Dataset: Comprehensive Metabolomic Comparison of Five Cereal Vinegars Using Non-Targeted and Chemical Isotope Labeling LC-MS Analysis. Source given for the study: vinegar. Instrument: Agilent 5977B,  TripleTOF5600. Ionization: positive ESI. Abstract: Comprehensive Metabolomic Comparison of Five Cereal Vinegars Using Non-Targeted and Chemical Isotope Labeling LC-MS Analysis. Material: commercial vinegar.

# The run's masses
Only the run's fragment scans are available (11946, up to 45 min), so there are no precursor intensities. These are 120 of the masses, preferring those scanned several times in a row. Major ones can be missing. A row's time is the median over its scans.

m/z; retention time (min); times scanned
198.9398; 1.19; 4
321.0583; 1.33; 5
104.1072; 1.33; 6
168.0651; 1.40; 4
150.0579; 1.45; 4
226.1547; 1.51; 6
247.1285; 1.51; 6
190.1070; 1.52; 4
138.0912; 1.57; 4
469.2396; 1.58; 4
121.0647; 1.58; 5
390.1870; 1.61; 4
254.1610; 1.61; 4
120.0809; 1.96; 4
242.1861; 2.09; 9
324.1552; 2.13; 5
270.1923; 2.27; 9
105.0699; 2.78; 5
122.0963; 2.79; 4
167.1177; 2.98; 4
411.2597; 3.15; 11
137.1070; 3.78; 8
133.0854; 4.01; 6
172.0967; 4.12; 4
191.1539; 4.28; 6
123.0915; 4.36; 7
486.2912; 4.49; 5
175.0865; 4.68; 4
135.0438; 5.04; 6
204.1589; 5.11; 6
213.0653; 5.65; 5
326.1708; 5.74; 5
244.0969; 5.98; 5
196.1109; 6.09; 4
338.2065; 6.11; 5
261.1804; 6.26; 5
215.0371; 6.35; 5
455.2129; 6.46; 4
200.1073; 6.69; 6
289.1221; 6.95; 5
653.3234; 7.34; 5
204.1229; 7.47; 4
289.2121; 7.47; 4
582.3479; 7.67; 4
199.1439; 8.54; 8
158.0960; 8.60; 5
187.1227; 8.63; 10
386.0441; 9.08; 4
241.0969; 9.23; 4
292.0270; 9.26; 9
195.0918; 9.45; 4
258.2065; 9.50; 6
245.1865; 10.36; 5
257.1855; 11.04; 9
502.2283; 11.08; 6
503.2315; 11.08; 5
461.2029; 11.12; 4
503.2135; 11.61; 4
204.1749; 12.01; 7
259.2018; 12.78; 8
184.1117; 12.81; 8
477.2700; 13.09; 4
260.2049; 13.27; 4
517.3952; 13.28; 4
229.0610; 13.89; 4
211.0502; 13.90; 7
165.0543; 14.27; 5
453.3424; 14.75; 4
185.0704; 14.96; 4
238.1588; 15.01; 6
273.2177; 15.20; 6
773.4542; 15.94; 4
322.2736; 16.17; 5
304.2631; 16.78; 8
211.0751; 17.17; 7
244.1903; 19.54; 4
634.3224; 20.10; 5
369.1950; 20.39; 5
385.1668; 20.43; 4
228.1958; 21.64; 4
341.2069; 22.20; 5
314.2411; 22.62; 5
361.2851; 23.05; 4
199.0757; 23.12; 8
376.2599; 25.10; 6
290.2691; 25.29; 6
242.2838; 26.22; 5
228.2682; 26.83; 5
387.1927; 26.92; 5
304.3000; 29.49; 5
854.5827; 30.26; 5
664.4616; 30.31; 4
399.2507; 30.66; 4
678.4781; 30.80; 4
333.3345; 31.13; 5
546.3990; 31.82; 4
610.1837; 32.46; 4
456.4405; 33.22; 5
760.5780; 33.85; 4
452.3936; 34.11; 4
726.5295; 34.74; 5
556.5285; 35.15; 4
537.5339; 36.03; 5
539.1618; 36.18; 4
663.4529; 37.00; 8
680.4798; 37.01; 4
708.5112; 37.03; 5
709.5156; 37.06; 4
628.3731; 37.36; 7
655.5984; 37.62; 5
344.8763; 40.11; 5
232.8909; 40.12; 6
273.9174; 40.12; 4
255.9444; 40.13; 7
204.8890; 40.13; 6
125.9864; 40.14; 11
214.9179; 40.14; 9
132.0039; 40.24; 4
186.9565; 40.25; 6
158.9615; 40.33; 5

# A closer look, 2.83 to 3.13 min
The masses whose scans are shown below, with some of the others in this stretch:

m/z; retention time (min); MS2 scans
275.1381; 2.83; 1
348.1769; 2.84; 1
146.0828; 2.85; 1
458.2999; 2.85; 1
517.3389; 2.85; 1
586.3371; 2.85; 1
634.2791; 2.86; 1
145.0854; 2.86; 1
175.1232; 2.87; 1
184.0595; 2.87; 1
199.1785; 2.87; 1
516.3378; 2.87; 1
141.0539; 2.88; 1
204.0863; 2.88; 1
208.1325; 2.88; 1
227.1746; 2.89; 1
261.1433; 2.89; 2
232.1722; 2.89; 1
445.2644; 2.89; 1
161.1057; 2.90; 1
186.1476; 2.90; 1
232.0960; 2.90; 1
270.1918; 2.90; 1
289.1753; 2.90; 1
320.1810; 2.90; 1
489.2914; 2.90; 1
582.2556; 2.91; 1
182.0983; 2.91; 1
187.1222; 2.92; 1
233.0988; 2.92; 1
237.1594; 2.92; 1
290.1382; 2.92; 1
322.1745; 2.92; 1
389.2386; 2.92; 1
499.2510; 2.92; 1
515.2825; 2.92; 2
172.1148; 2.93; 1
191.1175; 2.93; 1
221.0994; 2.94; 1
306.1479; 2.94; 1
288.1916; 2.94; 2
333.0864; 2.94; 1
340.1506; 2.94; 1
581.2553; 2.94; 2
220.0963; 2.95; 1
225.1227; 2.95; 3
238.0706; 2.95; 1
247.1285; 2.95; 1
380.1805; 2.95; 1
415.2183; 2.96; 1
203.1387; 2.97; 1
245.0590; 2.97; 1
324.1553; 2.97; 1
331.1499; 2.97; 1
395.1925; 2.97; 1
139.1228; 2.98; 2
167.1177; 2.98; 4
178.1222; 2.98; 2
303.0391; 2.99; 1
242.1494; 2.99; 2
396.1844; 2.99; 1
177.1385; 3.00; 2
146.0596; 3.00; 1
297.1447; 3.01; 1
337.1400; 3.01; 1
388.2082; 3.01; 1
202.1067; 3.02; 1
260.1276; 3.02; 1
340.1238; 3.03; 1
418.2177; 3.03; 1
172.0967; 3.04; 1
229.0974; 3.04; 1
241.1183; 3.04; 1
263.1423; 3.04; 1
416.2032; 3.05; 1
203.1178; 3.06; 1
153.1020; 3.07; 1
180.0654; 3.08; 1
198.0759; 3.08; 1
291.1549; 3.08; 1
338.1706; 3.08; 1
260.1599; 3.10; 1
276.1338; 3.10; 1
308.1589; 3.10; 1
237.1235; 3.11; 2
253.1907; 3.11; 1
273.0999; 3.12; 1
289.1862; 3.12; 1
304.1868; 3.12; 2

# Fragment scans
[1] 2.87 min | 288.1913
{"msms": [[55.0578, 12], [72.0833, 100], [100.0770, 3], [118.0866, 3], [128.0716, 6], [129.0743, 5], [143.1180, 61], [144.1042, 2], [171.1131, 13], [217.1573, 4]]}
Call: Composition C13H26N3O4+; not identified further. This scan alone may not settle the call. Much of the strong signal is not assigned to this ion.

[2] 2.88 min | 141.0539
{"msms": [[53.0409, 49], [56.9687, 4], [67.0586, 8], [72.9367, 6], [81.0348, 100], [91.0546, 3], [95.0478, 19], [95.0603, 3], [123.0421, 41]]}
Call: Ion formula probably C7H9O3+. This spectrum alone may not be enough to confirm it.

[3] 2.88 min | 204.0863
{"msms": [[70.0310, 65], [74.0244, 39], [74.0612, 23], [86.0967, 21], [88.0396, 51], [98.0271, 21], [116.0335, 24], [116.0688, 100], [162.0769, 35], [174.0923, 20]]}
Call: Ion formula probably C8H14NO5+. This spectrum alone may not be enough to confirm it.

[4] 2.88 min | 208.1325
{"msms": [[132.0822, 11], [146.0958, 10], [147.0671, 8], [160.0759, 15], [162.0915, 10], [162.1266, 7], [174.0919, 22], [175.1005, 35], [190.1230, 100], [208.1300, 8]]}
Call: Composition C12H18NO2+; not identified further. (p = 1.00).
Fragment ions:
- m/z 190.1230 C12H16NO+
- m/z 175.1005 C11H13NO+•
- m/z 174.0919 C11H12NO+
- m/z 162.0915 C10H12NO+
- m/z 160.0759 C10H10NO+
- m/z 146.0958 C10H12N+
- m/z 132.0822 C9H10N+

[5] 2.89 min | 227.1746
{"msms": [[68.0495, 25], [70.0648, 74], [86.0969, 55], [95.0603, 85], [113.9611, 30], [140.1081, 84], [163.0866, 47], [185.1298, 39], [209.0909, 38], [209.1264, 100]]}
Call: Ion formula probably C12H23N2O2+.

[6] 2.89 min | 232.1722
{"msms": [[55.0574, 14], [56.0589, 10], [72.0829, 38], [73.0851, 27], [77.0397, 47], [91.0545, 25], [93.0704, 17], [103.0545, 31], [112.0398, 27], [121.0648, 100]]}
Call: Tentatively Valylleucine, CC(C)CC(NC(=O)C(N)C(C)C)C(=O)O or a related isomer (C11H22N2O3, [M+H]+). What was isolated is the M+1 isotope of that ion. (p = 0.57)

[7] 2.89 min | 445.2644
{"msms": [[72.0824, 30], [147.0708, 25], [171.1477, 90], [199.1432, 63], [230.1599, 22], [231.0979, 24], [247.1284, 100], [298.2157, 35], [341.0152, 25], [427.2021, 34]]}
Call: No confident formula. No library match.

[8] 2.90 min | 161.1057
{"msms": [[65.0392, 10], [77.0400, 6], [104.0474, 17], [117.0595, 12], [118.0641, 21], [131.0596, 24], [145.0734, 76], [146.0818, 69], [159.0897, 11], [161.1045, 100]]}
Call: Fragments with one fitting formula: 146.0818 C6H12NO3+, 65.0392 C5H5+. No confident formula. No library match.

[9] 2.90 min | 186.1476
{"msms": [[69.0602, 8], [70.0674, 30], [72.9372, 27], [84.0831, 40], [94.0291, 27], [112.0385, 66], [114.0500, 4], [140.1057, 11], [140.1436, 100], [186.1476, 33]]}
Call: Ion formula probably C10H20NO2+. This spectrum alone may not be enough to confirm it.

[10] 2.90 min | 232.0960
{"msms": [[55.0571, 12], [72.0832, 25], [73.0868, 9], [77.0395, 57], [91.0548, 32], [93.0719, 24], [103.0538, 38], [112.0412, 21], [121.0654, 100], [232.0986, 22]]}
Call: Ion formula probably C13H14NO3+. This spectrum alone may not be enough to confirm it. (p = 0.69).
Fragment ions:
- m/z 232.0986 C13H14NO3+ precursor
- m/z 121.0654 C8H9O+
- m/z 103.0538 C8H7+
- m/z 91.0548 C7H7+
- m/z 77.0395 C6H5+

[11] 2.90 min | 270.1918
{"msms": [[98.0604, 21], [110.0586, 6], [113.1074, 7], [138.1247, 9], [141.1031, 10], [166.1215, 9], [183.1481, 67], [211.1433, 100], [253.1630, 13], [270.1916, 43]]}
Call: Ion C12H24N5O2+, likely [M+H]+ of C12H23N5O2; structure open. (p = 0.98). Likely class: Carboxylic acids and derivatives.
Structure candidates for C12H23N5O2 [M+H]+, most likely first:
- cyclo(L-Leu-Arg), CC(C)CC1NC(=O)C(CCCNC(=N)N)NC1=O (0.44)
- CCC(C)C1NC(=O)C(CCCNC(=N)N)NC1=O (in silico) (0.07)
- something else (0.49)
Fragment ions:
- m/z 270.1916 C12H24N5O2+ precursor
- m/z 141.1031 C7H13N2O+
- m/z 113.1074 C6H13N2+
- m/z 98.0604 C5H8NO+

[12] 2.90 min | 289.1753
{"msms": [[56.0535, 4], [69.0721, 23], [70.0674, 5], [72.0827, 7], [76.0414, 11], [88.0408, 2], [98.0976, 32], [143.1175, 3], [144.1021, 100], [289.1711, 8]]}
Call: Ranked ion formulas (unconfirmed): C13H25N2O5+ 0.55. If right, neutral C13H24N2O5, [M+H]+. Assuming C13H25N2O5+: peaks explained: 144.1021 C7H14NO2+, 98.0976 C6H12N+. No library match.

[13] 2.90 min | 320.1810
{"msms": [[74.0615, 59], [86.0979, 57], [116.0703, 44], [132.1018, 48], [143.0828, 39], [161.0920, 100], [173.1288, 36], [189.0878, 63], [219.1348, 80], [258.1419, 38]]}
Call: Ion C13H26N3O6+, likely [M+H]+ of C13H25N3O6; structure open. (p = 0.97). Likely class: Polypeptides.
Fragment ions:
- m/z 219.1348 C9H19N2O4+
- m/z 189.0878 C7H13N2O4+
- m/z 173.1288 C8H17N2O2+
- m/z 161.0920 C6H13N2O3+
- m/z 143.0828 C6H11N2O2+
- m/z 132.1018 C6H14NO2+
- m/z 116.0703 C5H10NO2+

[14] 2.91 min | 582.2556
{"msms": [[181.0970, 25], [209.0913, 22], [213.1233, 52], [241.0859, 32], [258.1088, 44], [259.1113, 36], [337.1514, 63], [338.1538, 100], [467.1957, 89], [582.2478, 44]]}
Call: Ion formula probably C25H37N6O10+. What was isolated is the M+1 isotope of that ion. (p = 0.66)

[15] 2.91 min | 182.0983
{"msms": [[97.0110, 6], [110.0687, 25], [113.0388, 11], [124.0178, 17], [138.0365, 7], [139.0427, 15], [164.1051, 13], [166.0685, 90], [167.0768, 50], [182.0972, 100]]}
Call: Fragments with one fitting formula: 113.0388 C9H5+. Ranked ion formulas (unconfirmed): C10H16NS+ 0.26. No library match.

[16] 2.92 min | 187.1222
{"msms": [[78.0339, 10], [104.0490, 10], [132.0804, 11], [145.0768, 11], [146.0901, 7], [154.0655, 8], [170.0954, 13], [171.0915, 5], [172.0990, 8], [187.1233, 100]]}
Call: Ion formula probably C12H15N2+. This spectrum alone may not be enough to confirm it.

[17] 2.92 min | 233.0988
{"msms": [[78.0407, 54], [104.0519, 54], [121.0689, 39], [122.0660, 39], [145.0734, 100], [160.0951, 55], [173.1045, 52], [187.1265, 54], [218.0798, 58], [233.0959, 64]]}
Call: No confident formula. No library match.

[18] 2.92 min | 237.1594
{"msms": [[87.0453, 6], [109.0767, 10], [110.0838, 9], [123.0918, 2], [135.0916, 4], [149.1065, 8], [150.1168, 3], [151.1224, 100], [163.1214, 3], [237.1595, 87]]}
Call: Ion C13H21N2O2+, likely [M+H]+ of C13H20N2O2; structure open. (p = 0.77).
Fragment ions:
- m/z 237.1595 C13H21N2O2+ precursor
- m/z 151.1224 C9H15N2+
- m/z 109.0767 C6H9N2+
- m/z 87.0453 C4H7O2+

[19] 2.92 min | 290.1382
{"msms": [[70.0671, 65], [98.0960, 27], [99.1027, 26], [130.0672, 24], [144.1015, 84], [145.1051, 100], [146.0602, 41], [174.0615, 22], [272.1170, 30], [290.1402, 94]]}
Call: Ion C16H20NO4+, likely [M+H]+ of C16H19NO4; structure open.

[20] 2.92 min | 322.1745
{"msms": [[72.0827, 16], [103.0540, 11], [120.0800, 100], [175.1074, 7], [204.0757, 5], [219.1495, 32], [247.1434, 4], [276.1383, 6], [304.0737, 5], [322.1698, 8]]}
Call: Tentatively Phe-Val-Gly, CC(C)C(NC(=O)C(N)Cc1ccccc1)C(=O)NCC(=O)O or a related isomer (C16H23N3O4, [M+H]+). (p = 0.69). Likely class: Polypeptides.
Fragment ions:
- m/z 219.1495 C13H19N2O+
- m/z 175.1074 C7H15N2O3+
- m/z 120.0800 C8H10N+
- m/z 103.0540 C8H7+

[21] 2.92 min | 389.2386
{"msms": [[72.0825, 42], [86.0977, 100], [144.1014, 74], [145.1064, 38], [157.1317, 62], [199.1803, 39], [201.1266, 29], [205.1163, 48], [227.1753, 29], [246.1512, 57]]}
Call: Fragments with one fitting formula: 86.0977 C5H12N+. Possible markers: 86.0977 (leucine or isoleucine immonium). No confident formula. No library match.

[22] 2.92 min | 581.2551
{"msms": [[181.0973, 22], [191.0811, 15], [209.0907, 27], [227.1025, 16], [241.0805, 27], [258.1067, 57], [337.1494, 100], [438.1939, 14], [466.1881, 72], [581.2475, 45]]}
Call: Ion C25H37N6O10+, likely [M+H]+ of C25H36N6O10; structure open. (p = 0.79).
Fragment ions:
- m/z 466.1881 C24H26N4O6+•
- m/z 227.1025 C10H15N2O4+
- m/z 191.0811 C10H11N2O2+
- m/z 181.0973 C9H13N2O2+

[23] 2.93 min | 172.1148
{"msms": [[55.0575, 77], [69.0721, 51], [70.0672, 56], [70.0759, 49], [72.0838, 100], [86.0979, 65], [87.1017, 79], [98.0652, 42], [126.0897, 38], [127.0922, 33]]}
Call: No confident formula. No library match.

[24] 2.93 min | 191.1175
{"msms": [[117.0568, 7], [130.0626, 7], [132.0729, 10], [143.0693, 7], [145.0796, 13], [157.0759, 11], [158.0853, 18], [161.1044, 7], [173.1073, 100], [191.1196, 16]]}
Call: Composition C11H15N2O+; not identified further. This ion alone may not settle the call. (p = 0.94).
Fragment ions:
- m/z 191.1196 C11H15N2O+ precursor
- m/z 173.1073 C11H13N2+
- m/z 158.0853 C10H10N2+•
- m/z 157.0759 C10H9N2+

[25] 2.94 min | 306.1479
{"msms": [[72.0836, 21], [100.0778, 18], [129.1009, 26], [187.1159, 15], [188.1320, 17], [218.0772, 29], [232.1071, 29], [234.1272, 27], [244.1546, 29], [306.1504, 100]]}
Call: Composition C12H24N3O4S+; not identified further. This scan alone may not settle the call.

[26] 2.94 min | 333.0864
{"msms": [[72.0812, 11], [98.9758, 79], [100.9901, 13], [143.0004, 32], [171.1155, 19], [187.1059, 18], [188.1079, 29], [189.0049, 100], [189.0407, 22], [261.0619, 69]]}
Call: Fragments with one fitting formula: 72.0812 C4H10N+. No confident formula. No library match.

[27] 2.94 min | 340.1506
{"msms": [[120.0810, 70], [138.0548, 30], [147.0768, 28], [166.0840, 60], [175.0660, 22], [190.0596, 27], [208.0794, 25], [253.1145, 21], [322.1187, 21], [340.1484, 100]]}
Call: Ion formula probably C15H22N3O6+. (p = 0.57).
Structure candidates for C15H21N3O6 [M+H]+, most likely first:
- Ser-Ser-Phe, NC(CO)C(=O)NC(CO)C(=O)NC(Cc1ccccc1)C(=O)O (0.38)
- Phe-Ser-Ser, NC(Cc1ccccc1)C(=O)NC(CO)C(=O)NC(CO)C(=O)O (0.05)
- something else (0.57)
Fragment ions:
- m/z 340.1484 C15H22N3O6+ precursor
- m/z 322.1187 C15H18N2O6+•
- m/z 147.0768 C5H11N2O3+
- m/z 138.0548 C7H8NO2+
- m/z 120.0810 C8H10N+

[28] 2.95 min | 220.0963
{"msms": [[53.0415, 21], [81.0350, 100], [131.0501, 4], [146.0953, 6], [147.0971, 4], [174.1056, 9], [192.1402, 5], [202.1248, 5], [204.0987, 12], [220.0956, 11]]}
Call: Composition C12H14NO3+; not identified further. This scan alone may not settle the call.

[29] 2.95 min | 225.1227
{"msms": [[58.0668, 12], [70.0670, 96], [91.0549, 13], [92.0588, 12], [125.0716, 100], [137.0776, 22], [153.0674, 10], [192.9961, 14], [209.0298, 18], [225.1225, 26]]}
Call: Ion C11H17N2O3+, likely [M+H]+ of C11H16N2O3; structure open. Much of the strong signal is not assigned to this ion.

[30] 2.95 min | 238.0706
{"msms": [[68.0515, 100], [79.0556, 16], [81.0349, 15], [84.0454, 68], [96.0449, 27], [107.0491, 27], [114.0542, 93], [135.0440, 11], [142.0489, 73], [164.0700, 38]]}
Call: Composition C11H12NO5+; not identified further. (p = 0.99). Likely class: Carboxylic acids and derivatives.
Fragment ions:
- m/z 164.0700 C9H10NO2+
- m/z 135.0440 C8H7O2+
- m/z 114.0542 C5H8NO2+
- m/z 107.0491 C7H7O+
- m/z 96.0449 C5H6NO+
- m/z 84.0454 C4H6NO+

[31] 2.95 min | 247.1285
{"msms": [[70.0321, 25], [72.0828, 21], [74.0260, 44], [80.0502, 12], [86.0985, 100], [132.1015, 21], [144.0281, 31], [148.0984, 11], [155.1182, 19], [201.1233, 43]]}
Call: Composition C10H19N2O5+; not identified further. This scan alone may not settle the call. Much of the strong signal is not assigned to this ion.

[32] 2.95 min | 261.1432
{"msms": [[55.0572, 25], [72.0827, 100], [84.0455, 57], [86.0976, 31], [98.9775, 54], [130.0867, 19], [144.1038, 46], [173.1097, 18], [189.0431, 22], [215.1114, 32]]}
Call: Composition C11H21N2O5+; not identified further. This scan alone may not settle the call. Much of the strong signal is not assigned to this ion.

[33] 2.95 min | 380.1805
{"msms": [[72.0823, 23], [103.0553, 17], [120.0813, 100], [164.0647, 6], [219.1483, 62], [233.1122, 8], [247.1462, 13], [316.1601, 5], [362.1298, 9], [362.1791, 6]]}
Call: Tentatively Val-Phe-Asp, CC(C)C(N)C(=O)NC(Cc1ccccc1)C(=O)NC(CC(=O)O)C(=O)O or a related isomer (C18H25N3O6, [M+H]+). (p = 0.57). Likely class: Polypeptides.
Fragment ions:
- m/z 247.1462 C14H19N2O2+
- m/z 233.1122 C9H17N2O5+
- m/z 219.1483 C13H19N2O+
- m/z 120.0813 C8H10N+
- m/z 103.0553 C8H7+

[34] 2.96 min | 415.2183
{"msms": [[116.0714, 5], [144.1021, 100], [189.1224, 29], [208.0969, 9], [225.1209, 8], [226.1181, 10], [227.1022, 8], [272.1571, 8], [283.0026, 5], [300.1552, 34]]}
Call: Ion C18H31N4O7+, likely [M+H]+ of C18H30N4O7; structure open. (p = 0.89). Likely class: Polypeptides. This scan alone may not settle the call.
Fragment ions:
- m/z 300.1552 C13H22N3O5+
- m/z 227.1022 C10H15N2O4+
- m/z 226.1181 C10H16N3O3+
- m/z 225.1209 C6H17N4O5+
- m/z 208.0969 C11H14NO3+
- m/z 144.1021 C7H14NO2+
- m/z 116.0714 C5H10NO2+

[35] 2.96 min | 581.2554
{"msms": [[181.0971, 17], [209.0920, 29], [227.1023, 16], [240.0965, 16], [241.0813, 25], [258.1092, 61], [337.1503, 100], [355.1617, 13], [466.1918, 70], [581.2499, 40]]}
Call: Ion C25H37N6O10+, likely [M+H]+ of C25H36N6O10; structure open. (p = 0.79).
Fragment ions:
- m/z 466.1918 C20H28N5O8+
- m/z 258.1092 C10H16N3O5+
- m/z 227.1023 C10H15N2O4+
- m/z 209.0920 C10H13N2O3+
- m/z 181.0971 C9H13N2O2+

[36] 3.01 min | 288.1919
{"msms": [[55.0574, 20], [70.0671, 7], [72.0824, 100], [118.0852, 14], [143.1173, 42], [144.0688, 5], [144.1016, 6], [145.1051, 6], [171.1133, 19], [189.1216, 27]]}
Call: Ion formula probably C13H26N3O4+. This ion alone may not settle the call. Much of the strong signal is not assigned to this ion.

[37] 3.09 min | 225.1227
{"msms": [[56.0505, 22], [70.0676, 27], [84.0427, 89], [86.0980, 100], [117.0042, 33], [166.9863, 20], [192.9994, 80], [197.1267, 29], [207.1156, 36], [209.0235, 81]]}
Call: Ion C11H17N2O3+, likely [M+H]+ of C11H16N2O3; structure open. Much of the strong signal is not assigned to this ion.

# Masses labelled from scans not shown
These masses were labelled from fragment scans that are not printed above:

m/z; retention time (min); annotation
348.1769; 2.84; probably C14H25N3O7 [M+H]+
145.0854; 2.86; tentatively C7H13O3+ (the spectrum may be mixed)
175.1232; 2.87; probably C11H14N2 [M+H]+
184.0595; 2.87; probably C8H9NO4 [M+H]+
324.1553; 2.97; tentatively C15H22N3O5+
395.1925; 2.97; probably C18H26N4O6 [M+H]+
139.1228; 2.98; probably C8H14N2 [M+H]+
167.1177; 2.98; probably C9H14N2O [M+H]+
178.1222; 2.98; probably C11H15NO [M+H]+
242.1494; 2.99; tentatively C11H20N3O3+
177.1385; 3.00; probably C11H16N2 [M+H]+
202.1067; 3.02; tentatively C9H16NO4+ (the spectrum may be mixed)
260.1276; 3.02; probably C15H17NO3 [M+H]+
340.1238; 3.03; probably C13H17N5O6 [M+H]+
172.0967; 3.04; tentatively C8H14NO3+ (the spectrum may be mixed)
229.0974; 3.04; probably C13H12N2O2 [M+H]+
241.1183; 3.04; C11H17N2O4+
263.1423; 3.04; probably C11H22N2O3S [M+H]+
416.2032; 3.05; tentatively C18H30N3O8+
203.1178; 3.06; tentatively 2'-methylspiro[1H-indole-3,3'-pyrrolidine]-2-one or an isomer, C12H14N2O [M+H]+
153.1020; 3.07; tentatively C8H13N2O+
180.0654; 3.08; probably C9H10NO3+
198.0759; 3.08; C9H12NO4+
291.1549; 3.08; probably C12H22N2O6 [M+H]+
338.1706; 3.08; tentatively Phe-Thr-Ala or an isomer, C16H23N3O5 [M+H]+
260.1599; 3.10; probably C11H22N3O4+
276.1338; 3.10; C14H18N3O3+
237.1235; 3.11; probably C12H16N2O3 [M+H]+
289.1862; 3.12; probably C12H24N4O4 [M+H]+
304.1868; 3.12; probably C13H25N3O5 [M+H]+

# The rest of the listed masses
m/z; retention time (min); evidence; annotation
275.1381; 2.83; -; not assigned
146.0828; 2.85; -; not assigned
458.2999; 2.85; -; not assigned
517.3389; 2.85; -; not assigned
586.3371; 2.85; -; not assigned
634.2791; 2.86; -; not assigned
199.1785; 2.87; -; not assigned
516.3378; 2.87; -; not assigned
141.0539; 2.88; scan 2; tentatively C7H9O3+
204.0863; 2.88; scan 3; tentatively C8H14NO5+
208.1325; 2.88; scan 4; C12H18NO2+
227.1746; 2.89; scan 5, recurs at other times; tentatively C12H23N2O2+ (perhaps background, or a peak's tail)
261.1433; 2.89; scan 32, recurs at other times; probably C11H21N2O5+ (the spectrum may be mixed) (perhaps background, or a peak's tail)
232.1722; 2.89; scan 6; perhaps an isotope peak of C11H23N2O3+
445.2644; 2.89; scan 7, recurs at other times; not assigned (perhaps background, or a peak's tail)
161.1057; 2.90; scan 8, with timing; probably [M+Na]+ of the molecule that gives 139.1228 (C8H14N2)
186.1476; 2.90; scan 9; tentatively C10H20NO2+
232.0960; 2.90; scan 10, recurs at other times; tentatively C13H14NO3+ (perhaps background, or a peak's tail)
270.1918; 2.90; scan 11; probably C12H23N5O2 [M+H]+
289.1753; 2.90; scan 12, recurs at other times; not assigned (perhaps background, or a peak's tail)
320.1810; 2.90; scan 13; probably C13H25N3O6 [M+H]+
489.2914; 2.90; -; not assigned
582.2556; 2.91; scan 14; perhaps an isotope peak of C25H37N6O10+
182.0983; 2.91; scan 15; not assigned
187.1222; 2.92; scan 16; tentatively C12H15N2+
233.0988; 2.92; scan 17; not assigned
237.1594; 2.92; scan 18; probably C13H20N2O2 [M+H]+
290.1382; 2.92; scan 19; probably C16H19NO4 [M+H]+
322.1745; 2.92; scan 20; tentatively Phe-Val-Gly or an isomer, C16H23N3O4 [M+H]+
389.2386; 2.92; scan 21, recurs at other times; not assigned (perhaps background, or a peak's tail)
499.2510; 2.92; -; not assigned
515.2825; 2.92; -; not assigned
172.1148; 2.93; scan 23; not assigned
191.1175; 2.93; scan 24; probably C11H15N2O+
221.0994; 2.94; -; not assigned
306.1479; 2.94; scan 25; probably C12H24N3O4S+
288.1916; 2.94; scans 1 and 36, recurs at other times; probably C13H26N3O4+ (the spectrum may be mixed) (perhaps background, or a peak's tail)
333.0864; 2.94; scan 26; not assigned
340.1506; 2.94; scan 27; tentatively C15H22N3O6+
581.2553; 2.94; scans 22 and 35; probably C25H36N6O10 [M+H]+
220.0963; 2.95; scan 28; probably C12H14NO3+
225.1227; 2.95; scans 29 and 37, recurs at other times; probably C11H16N2O3 [M+H]+ (the spectrum may be mixed) (perhaps background, or a peak's tail)
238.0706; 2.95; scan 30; C11H12NO5+
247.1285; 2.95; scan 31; probably C10H19N2O5+ (the spectrum may be mixed)
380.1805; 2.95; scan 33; tentatively Val-Phe-Asp or an isomer, C18H25N3O6 [M+H]+
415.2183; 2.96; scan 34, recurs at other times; probably C18H30N4O7 [M+H]+ (perhaps background, or a peak's tail)
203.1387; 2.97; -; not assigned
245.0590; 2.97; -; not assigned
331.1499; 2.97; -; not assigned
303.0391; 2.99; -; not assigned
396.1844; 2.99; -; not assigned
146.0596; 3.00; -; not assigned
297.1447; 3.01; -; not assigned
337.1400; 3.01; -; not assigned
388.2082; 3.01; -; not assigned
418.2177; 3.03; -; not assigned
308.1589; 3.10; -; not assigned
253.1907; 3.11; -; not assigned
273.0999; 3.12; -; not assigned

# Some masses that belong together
- At 2.98 min, 2 masses probably come from one molecule, C8H14N2: 139.1228 [M+H]+ and 161.1057 [M+Na]+.